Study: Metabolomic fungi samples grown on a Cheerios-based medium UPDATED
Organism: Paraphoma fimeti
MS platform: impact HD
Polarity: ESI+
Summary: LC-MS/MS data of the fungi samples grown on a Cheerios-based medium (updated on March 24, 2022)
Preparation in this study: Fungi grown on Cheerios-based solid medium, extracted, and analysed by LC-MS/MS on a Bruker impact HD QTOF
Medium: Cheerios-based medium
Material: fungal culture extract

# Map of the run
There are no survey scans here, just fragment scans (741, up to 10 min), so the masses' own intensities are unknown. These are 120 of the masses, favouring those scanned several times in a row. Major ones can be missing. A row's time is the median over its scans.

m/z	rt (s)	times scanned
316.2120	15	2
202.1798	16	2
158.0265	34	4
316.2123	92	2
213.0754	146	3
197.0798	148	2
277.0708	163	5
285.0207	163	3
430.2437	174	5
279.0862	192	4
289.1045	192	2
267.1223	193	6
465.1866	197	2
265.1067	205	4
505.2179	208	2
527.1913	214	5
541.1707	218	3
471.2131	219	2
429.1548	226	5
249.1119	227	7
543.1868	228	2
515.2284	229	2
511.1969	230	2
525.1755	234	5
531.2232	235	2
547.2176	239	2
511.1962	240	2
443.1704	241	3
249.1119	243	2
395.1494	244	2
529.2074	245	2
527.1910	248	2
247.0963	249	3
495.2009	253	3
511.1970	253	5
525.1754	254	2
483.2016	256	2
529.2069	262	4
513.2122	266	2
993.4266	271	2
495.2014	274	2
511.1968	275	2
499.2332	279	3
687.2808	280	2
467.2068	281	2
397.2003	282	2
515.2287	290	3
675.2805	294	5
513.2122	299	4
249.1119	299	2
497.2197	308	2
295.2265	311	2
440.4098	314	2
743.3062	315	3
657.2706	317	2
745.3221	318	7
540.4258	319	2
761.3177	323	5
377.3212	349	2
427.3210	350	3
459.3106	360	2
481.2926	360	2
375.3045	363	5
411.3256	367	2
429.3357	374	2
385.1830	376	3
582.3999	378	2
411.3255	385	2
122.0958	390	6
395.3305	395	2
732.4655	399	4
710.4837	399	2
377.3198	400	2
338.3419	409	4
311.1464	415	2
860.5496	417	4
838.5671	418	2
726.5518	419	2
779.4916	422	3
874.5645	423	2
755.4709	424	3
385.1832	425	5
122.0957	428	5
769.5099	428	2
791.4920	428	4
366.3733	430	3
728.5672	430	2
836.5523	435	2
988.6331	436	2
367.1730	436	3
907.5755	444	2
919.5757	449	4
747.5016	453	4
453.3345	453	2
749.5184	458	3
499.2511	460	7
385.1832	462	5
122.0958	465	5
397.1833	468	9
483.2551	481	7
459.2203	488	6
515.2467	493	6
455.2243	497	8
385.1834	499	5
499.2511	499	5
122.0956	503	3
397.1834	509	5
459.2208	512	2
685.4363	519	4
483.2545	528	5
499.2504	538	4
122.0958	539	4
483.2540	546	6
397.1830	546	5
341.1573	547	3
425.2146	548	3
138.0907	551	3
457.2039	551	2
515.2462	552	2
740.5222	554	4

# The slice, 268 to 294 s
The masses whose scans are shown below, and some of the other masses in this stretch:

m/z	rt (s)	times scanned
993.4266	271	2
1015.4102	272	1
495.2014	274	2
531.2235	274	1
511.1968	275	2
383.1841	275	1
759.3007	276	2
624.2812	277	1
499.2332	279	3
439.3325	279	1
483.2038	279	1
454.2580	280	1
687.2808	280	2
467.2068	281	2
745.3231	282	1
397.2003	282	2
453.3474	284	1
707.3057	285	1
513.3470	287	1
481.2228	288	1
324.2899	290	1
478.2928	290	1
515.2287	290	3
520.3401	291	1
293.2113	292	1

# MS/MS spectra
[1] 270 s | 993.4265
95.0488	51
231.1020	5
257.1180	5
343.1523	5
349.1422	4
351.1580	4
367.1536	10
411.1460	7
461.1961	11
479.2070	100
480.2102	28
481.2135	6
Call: Tentative composition C56H65O16+. A better scan would help confirm this. (p = 0.72).
Annotated peaks: 95.0488: C6H7O+ | 231.1020: C14H15O3+ | 257.1180: C16H17O3+ | 343.1523: C20H23O5+ | 349.1422: C22H21O4+ | 351.1580: C22H23O4+ | 367.1536: C22H23O5+ | 411.1460: C16H27O12+ | 461.1961: C28H29O6+

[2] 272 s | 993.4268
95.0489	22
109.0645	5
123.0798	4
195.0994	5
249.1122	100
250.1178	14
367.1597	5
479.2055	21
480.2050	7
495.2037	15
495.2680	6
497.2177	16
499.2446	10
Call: Tentative composition C56H65O16+. (p = 0.73).
Annotated peaks: 95.0489: C6H7O+ | 109.0645: C7H9O+ | 195.0994: C11H15O3+ | 249.1122: C14H17O4+ | 367.1597: C15H27O10+ | 479.2055: C28H31O7+ | 495.2037: C21H35O13+ | 495.2680: C37H35O+ | 499.2446: C32H35O5+

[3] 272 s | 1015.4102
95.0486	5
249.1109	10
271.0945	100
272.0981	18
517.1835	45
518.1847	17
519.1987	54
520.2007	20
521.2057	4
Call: Tentative composition C56H64NaO16+. This ion alone may not settle the call. (p = 0.72).
Annotated peaks: 95.0486: C6H7O+ | 249.1109: C14H17O4+

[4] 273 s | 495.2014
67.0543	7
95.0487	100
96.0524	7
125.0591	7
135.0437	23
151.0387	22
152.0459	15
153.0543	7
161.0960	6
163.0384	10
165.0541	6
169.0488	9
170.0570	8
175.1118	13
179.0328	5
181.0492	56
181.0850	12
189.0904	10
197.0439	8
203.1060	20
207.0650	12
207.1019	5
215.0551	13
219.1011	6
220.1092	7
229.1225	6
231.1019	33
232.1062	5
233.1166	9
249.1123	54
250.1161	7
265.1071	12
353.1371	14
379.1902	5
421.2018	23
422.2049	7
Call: Tentative composition C28H31O8+. (p = 0.61).
Annotated peaks: 67.0543: C5H7+ | 95.0487: C6H7O+ | 125.0591: C7H9O2+ | 135.0437: C8H7O2+ | 151.0387: C8H7O3+ | 152.0459: C8H8O3+• | 153.0543: C8H9O3+ | 161.0960: C11H13O+ | 163.0384: C9H7O3+ | 165.0541: C9H9O3+ | 169.0488: C8H9O4+ | 175.1118: C12H15O+ | 179.0328: C9H7O4+ | 181.0492: C9H9O4+ | 181.0850: C10H13O3+ | 189.0904: C12H13O2+ | 197.0439: C9H9O5+ | 203.1060: C13H15O2+ | 207.0650: C11H11O4+ | 207.1019: C12H15O3+ | 215.0551: C9H11O6+ | 219.1011: C13H15O3+ | 229.1225: C15H17O2+ | 231.1019: C14H15O3+ | 233.1166: C14H17O3+ | 249.1123: C14H17O4+ | 265.1071: C14H17O5+ | 353.1371: C21H21O5+ loss of C7H10O3 | 379.1902: C24H27O4+ loss of C4H4O4 | 421.2018: C26H29O5+ loss of C2H2O3

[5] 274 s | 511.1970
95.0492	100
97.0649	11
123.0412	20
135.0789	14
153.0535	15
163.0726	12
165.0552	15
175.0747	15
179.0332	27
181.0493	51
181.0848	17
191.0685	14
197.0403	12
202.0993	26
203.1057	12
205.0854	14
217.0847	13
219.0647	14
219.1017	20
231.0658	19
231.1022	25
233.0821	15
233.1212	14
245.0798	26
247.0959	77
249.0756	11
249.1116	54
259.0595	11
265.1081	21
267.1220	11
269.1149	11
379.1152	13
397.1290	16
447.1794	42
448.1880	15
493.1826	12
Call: Tentative composition C28H31O9+. (p = 0.61).
Annotated peaks: 95.0492: C6H7O+ | 97.0649: C6H9O+ | 135.0789: C9H11O+ | 153.0535: C8H9O3+ | 165.0552: C9H9O3+ | 175.0747: C11H11O2+ | 179.0332: C9H7O4+ | 181.0493: C9H9O4+ | 181.0848: C10H13O3+ | 191.0685: C11H11O3+ | 202.0993: C13H14O2+• | 203.1057: C13H15O2+ | 205.0854: C12H13O3+ | 217.0847: C13H13O3+ | 219.0647: C12H11O4+ | 219.1017: C13H15O3+ | 231.0658: C13H11O4+ | 231.1022: C14H15O3+ | 245.0798: C14H13O4+ | 247.0959: C14H15O4+ | 249.0756: C13H13O5+ | 249.1116: C14H17O4+ | 259.0595: C14H11O5+ | 265.1081: C14H17O5+ | 267.1220: C14H19O5+ | 269.1149: C17H17O3+ | 379.1152: C22H19O6+ loss of C6H12O3 | 397.1290: C22H21O7+ loss of C6H10O2 | 447.1794: C27H27O6+ loss of CH2O2 + H2O | 448.1880: C27H28O6+• | 493.1826: C28H29O8+ loss of H2O

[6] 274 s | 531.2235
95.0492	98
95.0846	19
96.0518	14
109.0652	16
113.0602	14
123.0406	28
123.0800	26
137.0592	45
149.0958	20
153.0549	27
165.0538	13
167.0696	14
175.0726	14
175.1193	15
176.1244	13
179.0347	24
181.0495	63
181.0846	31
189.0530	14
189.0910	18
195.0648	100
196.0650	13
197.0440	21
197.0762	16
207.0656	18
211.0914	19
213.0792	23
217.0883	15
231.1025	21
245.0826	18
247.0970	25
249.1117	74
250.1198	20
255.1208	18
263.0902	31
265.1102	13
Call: Tentative composition C28H35O10+. (p = 0.82).
Annotated peaks: 95.0492: C6H7O+ | 95.0846: C7H11+ | 109.0652: C7H9O+ | 113.0602: C6H9O2+ | 149.0958: C10H13O+ | 153.0549: C8H9O3+ | 165.0538: C9H9O3+ | 167.0696: C9H11O3+ | 181.0495: C9H9O4+ | 181.0846: C10H13O3+ | 189.0530: C11H9O3+ | 189.0910: C12H13O2+ | 195.0648: C10H11O4+ | 197.0440: C9H9O5+ | 207.0656: C11H11O4+ | 231.1025: C14H15O3+ | 247.0970: C14H15O4+ | 249.1117: C14H17O4+ | 250.1198: C14H18O4+• | 255.1208: C13H19O5+ | 263.0902: C14H15O5+

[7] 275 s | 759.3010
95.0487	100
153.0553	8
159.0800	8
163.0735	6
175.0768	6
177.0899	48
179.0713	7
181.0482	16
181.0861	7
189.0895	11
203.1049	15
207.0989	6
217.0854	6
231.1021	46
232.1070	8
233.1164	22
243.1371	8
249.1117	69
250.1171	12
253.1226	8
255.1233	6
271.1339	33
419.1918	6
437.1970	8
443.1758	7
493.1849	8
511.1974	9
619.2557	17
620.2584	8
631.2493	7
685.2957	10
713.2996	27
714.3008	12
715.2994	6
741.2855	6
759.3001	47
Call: Ranked ion formulas (unconfirmed): C42H47O13+, score 0.35. Neutral losses: C2H2O3 to 685.2957.

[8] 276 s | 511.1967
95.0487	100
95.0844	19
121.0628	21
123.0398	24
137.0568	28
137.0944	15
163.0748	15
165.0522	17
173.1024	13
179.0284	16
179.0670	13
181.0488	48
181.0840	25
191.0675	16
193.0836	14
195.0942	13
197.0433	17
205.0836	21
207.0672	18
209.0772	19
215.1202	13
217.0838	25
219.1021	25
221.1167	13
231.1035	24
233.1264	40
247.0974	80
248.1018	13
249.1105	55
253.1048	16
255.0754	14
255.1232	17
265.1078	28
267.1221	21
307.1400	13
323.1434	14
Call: Likely formula C28H30O9 ([M+H]+, ion C28H31O9+). A better scan would help confirm this. (p = 0.81).
Chance of each structure for C28H30O9 [M+H]+: Terreulactone A, COc1ccc(-c2cc3c(c(=O)o2)CC2(O)C(C)(CCC45OC(=O)C(OC)(C(=O)C24C)C5(C)C)O3)cc1, p=28% | Millmerranone E, COc1ccc(-c2cc3c(c(=O)o2)CC2(O)C(C)(CCC4(O)C(C)(C)C5=C(OCO5)C(=O)C24C)O3)cc1, p=19% | other, p=53%
Annotated peaks: 95.0487: C6H7O+ | 95.0844: C7H11+ | 137.0944: C9H13O+ | 163.0748: C10H11O2+ | 181.0488: C9H9O4+ | 181.0840: C10H13O3+ | 197.0433: C9H9O5+ | 205.0836: C12H13O3+ | 217.0838: C13H13O3+ | 219.1021: C13H15O3+ | 221.1167: C13H17O3+ | 247.0974: C14H15O4+ | 249.1105: C14H17O4+ | 253.1048: C13H17O5+ | 255.1232: C13H19O5+ | 265.1078: C14H17O5+ | 267.1221: C14H19O5+ | 307.1400: C13H23O8+

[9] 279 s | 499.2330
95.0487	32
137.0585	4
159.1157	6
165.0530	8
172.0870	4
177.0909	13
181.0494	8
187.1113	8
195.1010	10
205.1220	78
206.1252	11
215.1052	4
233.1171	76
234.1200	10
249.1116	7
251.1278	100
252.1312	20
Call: The ion is C28H35O8+. (p = 1.00).
Chance of each structure for C28H34O8 [M+H]+: Bisvertinol, CC=CC=CC(=O)C1=C(O)C2(C)C3C(C(=O)C=CC=CC)=C(O)C(C)=C(O)C3(C)OC2(O)C(C)(O)C1, p=21% | CC=CC=CC(O)=C1C(=O)C(C)=C(O)C2(C)OC3(O)C(C)(O)CC4=C(OC(C=CC)CC4=O)C3(C)C12, p=8% | other, p=71%
Annotated peaks: 95.0487: C6H7O+ | 159.1157: C12H15+ | 165.0530: C9H9O3+ | 177.0909: C11H13O2+ | 181.0494: C9H9O4+ | 187.1113: C13H15O+ | 195.1010: C11H15O3+ | 205.1220: C13H17O2+ | 215.1052: C14H15O2+ | 233.1171: C14H17O3+ | 249.1116: C14H17O4+ | 251.1278: C14H19O4+

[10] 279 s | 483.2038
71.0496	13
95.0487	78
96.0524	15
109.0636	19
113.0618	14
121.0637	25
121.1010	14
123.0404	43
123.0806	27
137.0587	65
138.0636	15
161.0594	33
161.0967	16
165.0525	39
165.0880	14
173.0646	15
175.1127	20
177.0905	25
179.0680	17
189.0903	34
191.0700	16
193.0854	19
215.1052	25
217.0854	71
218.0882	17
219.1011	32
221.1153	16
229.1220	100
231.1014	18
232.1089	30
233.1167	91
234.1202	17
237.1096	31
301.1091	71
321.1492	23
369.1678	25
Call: Neutral losses: C6H10O5 to 321.1492. By mass alone: 121.1010 C9H13+, 71.0496 C4H7O+.

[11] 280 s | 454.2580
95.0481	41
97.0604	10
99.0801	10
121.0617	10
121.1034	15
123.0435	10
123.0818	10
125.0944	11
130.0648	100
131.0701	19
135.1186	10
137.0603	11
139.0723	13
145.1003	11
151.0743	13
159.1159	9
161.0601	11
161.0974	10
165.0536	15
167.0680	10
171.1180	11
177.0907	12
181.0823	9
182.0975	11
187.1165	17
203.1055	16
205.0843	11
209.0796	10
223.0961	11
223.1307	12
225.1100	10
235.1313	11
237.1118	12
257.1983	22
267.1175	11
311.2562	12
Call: By mass alone: 159.1159 C12H15+, 145.1003 C11H13+, 130.0648 C9H8N+. Commonly read as 130.0648 (indole methylene), though other structures fit.

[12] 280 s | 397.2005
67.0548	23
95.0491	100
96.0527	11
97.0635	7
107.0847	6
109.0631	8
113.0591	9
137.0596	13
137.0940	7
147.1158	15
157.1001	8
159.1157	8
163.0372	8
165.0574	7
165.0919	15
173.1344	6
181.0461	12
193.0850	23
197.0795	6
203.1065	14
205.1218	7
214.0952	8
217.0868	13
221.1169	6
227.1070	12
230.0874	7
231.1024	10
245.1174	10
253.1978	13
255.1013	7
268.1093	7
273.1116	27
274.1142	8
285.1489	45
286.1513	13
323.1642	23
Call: Tentative composition C24H29O5+. (p = 0.79).
Chance of each structure: CC=CC=CC(=O)CC1=C(C)C(=O)C2(C)OC(=O)C1(C)C2CC(=O)C=CC=CC as [M+H]+, p=12% | CC=CC=CC(O)=C1C(=O)C(C)=C(O)C2(C)OC3(O)C(C)C(C)=C(C)C(=O)C3(C)C12 as [M+H-H2O]+ (in silico), p=3% | other, p=85%
Annotated peaks: 67.0548: C5H7+ | 95.0491: C6H7O+ | 97.0635: C6H9O+ | 107.0847: C8H11+ | 113.0591: C6H9O2+ | 147.1158: C11H15+ | 157.1001: C12H13+ | 159.1157: C12H15+ | 163.0372: C9H7O3+ | 193.0850: C11H13O3+ | 197.0795: C10H13O4+ | 203.1065: C13H15O2+ loss of C11H14O3 | 205.1218: C13H17O2+ loss of C11H12O3 | 217.0868: C13H13O3+ loss of C11H16O2 | 221.1169: C13H17O3+ loss of C11H12O2 | 227.1070: C15H15O2+ loss of C9H14O3 | 231.1024: C14H15O3+ loss of C10H14O2 | 245.1174: C15H17O3+ loss of C9H12O2 | 255.1013: C16H15O3+ loss of C8H14O2 | 273.1116: C16H17O4+ loss of C8H12O | 285.1489: C18H21O3+ loss of C6H8O2 | 323.1642: C21H23O3+ loss of C3H6O2

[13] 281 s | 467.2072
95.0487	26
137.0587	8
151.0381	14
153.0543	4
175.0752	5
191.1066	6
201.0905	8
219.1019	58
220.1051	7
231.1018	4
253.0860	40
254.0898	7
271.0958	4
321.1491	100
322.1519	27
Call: Likely formula C27H30O7 ([M+H]+, ion C27H31O7+). (p = 0.78).
Annotated peaks: 95.0487: C6H7O+ | 151.0381: C8H7O3+ | 153.0543: C8H9O3+ | 175.0752: C11H11O2+ | 191.1066: C12H15O2+ | 201.0905: C13H13O2+ | 219.1019: C13H15O3+ | 231.1018: C14H15O3+ | 253.0860: C16H13O3+ | 271.0958: C16H15O4+ loss of C11H16O3 | 321.1491: C21H21O3+ loss of C6H10O4

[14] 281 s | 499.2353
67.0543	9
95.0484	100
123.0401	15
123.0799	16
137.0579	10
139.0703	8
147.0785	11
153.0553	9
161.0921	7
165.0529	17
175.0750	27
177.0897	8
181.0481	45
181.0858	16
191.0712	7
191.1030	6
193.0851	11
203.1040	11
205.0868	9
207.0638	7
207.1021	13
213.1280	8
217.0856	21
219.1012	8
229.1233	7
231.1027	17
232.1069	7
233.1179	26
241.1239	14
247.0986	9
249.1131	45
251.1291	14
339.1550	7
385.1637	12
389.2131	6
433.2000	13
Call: The ion is C28H35O8+. A better scan would help confirm this. (p = 0.96).
Chance of each structure for C28H34O8 [M+H]+: Bisvertinol, CC=CC=CC(=O)C1=C(O)C2(C)C3C(C(=O)C=CC=CC)=C(O)C(C)=C(O)C3(C)OC2(O)C(C)(O)C1, p=19% | CC=CC=CC(O)=C1C(=O)C(C)=C(O)C2(C)OC3(O)C(C)(O)CC4=C(OC(C=CC)CC4=O)C3(C)C12, p=7% | other, p=74%
Annotated peaks: 67.0543: C5H7+ | 95.0484: C6H7O+ | 153.0553: C8H9O3+ | 165.0529: C9H9O3+ | 175.0750: C11H11O2+ | 177.0897: C11H13O2+ | 181.0481: C9H9O4+ | 181.0858: C10H13O3+ | 193.0851: C11H13O3+ | 205.0868: C12H13O3+ | 207.0638: C11H11O4+ | 207.1021: C12H15O3+ | 213.1280: C15H17O+ | 217.0856: C13H13O3+ | 219.1012: C13H15O3+ | 233.1179: C14H17O3+ | 249.1131: C14H17O4+ | 385.1637: C22H25O6+ loss of C6H10O2 | 433.2000: C27H29O5+

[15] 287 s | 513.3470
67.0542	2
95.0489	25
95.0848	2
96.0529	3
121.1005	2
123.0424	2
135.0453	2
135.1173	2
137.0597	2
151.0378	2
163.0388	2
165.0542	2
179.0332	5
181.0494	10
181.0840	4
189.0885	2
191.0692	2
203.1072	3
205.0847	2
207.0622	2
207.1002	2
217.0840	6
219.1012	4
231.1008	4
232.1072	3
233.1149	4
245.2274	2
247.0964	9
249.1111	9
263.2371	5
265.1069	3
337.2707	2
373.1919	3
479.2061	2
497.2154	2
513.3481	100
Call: Ranked ion formulas (unconfirmed): C25H55O6P2+, score 0.11. By mass alone: 135.1173 C10H15+, 121.1005 C9H13+, 95.0848 C7H11+, 67.0542 C5H7+.

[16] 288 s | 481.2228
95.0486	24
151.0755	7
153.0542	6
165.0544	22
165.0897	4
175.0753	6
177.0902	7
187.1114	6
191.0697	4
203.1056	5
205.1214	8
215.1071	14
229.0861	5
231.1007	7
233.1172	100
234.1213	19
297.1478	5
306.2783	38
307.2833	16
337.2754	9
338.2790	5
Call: The ion is C28H33O7+. (p = 0.99).
Annotated peaks: 95.0486: C6H7O+ | 151.0755: C9H11O2+ | 153.0542: C8H9O3+ | 165.0544: C9H9O3+ | 165.0897: C10H13O2+ | 175.0753: C11H11O2+ | 177.0902: C11H13O2+ | 187.1114: C13H15O+ | 191.0697: C11H11O3+ | 203.1056: C13H15O2+ | 205.1214: C13H17O2+ | 215.1071: C14H15O2+ | 229.0861: C14H13O3+ | 231.1007: C14H15O3+ | 233.1172: C14H17O3+ | 297.1478: C19H21O3+ loss of C9H12O4

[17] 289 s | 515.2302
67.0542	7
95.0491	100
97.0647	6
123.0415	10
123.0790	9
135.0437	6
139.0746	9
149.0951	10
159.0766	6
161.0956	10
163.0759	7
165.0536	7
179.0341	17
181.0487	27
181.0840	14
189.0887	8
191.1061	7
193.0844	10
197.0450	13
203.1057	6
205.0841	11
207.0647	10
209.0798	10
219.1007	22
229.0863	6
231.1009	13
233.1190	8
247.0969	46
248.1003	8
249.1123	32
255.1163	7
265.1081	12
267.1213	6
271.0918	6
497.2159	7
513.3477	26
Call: Tentative composition C28H35O9+. (p = 0.81).
Chance of each structure for C28H34O9 [M+H]+: CC=CC=CC(O)=C1C(=O)C(C)=C(O)C2(C)OC3(O)C(C)(O)C(=O)C(C(=O)CCC=CC)=C(O)C3(C)C12, p=23% | other, p=77%
Annotated peaks: 67.0542: C5H7+ | 95.0491: C6H7O+ | 97.0647: C6H9O+ | 135.0437: C8H7O2+ | 139.0746: C8H11O2+ | 149.0951: C10H13O+ | 161.0956: C11H13O+ | 163.0759: C10H11O2+ | 165.0536: C9H9O3+ | 179.0341: C9H7O4+ | 181.0487: C9H9O4+ | 181.0840: C10H13O3+ | 191.1061: C12H15O2+ | 193.0844: C11H13O3+ | 197.0450: C9H9O5+ | 203.1057: C13H15O2+ | 205.0841: C12H13O3+ | 207.0647: C11H11O4+ | 209.0798: C11H13O4+ | 219.1007: C13H15O3+ | 229.0863: C14H13O3+ | 231.1009: C14H15O3+ | 247.0969: C14H15O4+ | 249.1123: C14H17O4+ | 255.1163: C20H15+ | 265.1081: C14H17O5+ | 267.1213: C14H19O5+ | 497.2159: C28H33O8+ loss of H2O

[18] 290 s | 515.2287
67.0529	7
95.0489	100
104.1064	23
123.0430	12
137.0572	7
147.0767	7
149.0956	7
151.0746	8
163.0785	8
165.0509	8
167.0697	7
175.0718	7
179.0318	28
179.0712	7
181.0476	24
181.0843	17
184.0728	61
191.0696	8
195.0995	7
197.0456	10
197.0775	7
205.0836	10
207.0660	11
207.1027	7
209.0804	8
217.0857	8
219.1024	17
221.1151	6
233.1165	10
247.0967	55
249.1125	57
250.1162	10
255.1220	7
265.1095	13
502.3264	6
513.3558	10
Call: Ranked ion formulas (unconfirmed): C29H31N4O5+, score 0.13. By mass alone: 104.1064 C5H14NO+. Commonly read as 104.1064 (choline), though other structures fit.

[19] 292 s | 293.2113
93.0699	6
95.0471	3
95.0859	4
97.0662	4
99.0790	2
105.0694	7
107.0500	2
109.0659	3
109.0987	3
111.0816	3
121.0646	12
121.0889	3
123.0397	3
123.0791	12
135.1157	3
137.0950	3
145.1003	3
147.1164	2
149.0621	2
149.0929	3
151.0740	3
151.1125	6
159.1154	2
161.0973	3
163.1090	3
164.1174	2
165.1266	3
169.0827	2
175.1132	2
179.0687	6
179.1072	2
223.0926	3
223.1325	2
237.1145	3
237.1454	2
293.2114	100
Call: The ion is C18H29O3+. (p = 0.98).
Annotated peaks: 93.0699: C7H9+ | 95.0859: C7H11+ loss of C11H18O3 | 99.0790: C6H11O+ loss of C12H18O2 | 105.0694: C8H9+ loss of C10H20O3 | 121.0646: C8H9O+ loss of C10H20O2 | 135.1157: C10H15+ loss of C8H14O3 | 137.0950: C9H13O+ loss of C9H16O2 | 145.1003: C11H13+ loss of C7H16O3 | 147.1164: C11H15+ loss of C7H14O3 | 151.0740: C9H11O2+ loss of C9H18O | 159.1154: C12H15+ loss of C6H14O3 | 165.1266: C11H17O+ loss of C7H12O2 | 179.0687: C10H11O3+ loss of C8H18 | 179.1072: C11H15O2+ loss of C7H14O | 223.1325: C13H19O3+ loss of C5H10 | 293.2114: C18H29O3+ (precursor)

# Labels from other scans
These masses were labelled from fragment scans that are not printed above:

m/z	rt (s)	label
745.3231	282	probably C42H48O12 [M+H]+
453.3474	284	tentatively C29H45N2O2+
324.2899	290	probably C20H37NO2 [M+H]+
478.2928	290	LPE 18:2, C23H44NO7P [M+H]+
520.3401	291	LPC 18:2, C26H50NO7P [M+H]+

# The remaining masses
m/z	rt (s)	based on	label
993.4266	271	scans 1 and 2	tentatively C56H65O16+
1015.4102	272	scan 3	tentatively C56H64NaO16+
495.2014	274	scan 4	tentatively C28H31O8+
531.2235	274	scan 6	tentatively C28H35O10+
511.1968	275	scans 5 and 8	probably C28H30O9 [M+H]+
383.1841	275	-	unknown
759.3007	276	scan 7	unknown
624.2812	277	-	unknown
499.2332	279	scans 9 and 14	C28H35O8+
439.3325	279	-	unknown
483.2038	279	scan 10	unknown
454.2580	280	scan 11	unknown
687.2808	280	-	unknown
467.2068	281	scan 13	probably C27H30O7 [M+H]+
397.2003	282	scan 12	tentatively C24H29O5+
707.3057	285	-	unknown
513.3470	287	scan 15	unknown
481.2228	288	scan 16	C28H33O7+
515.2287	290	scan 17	tentatively C28H35O9+
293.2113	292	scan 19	C18H29O3+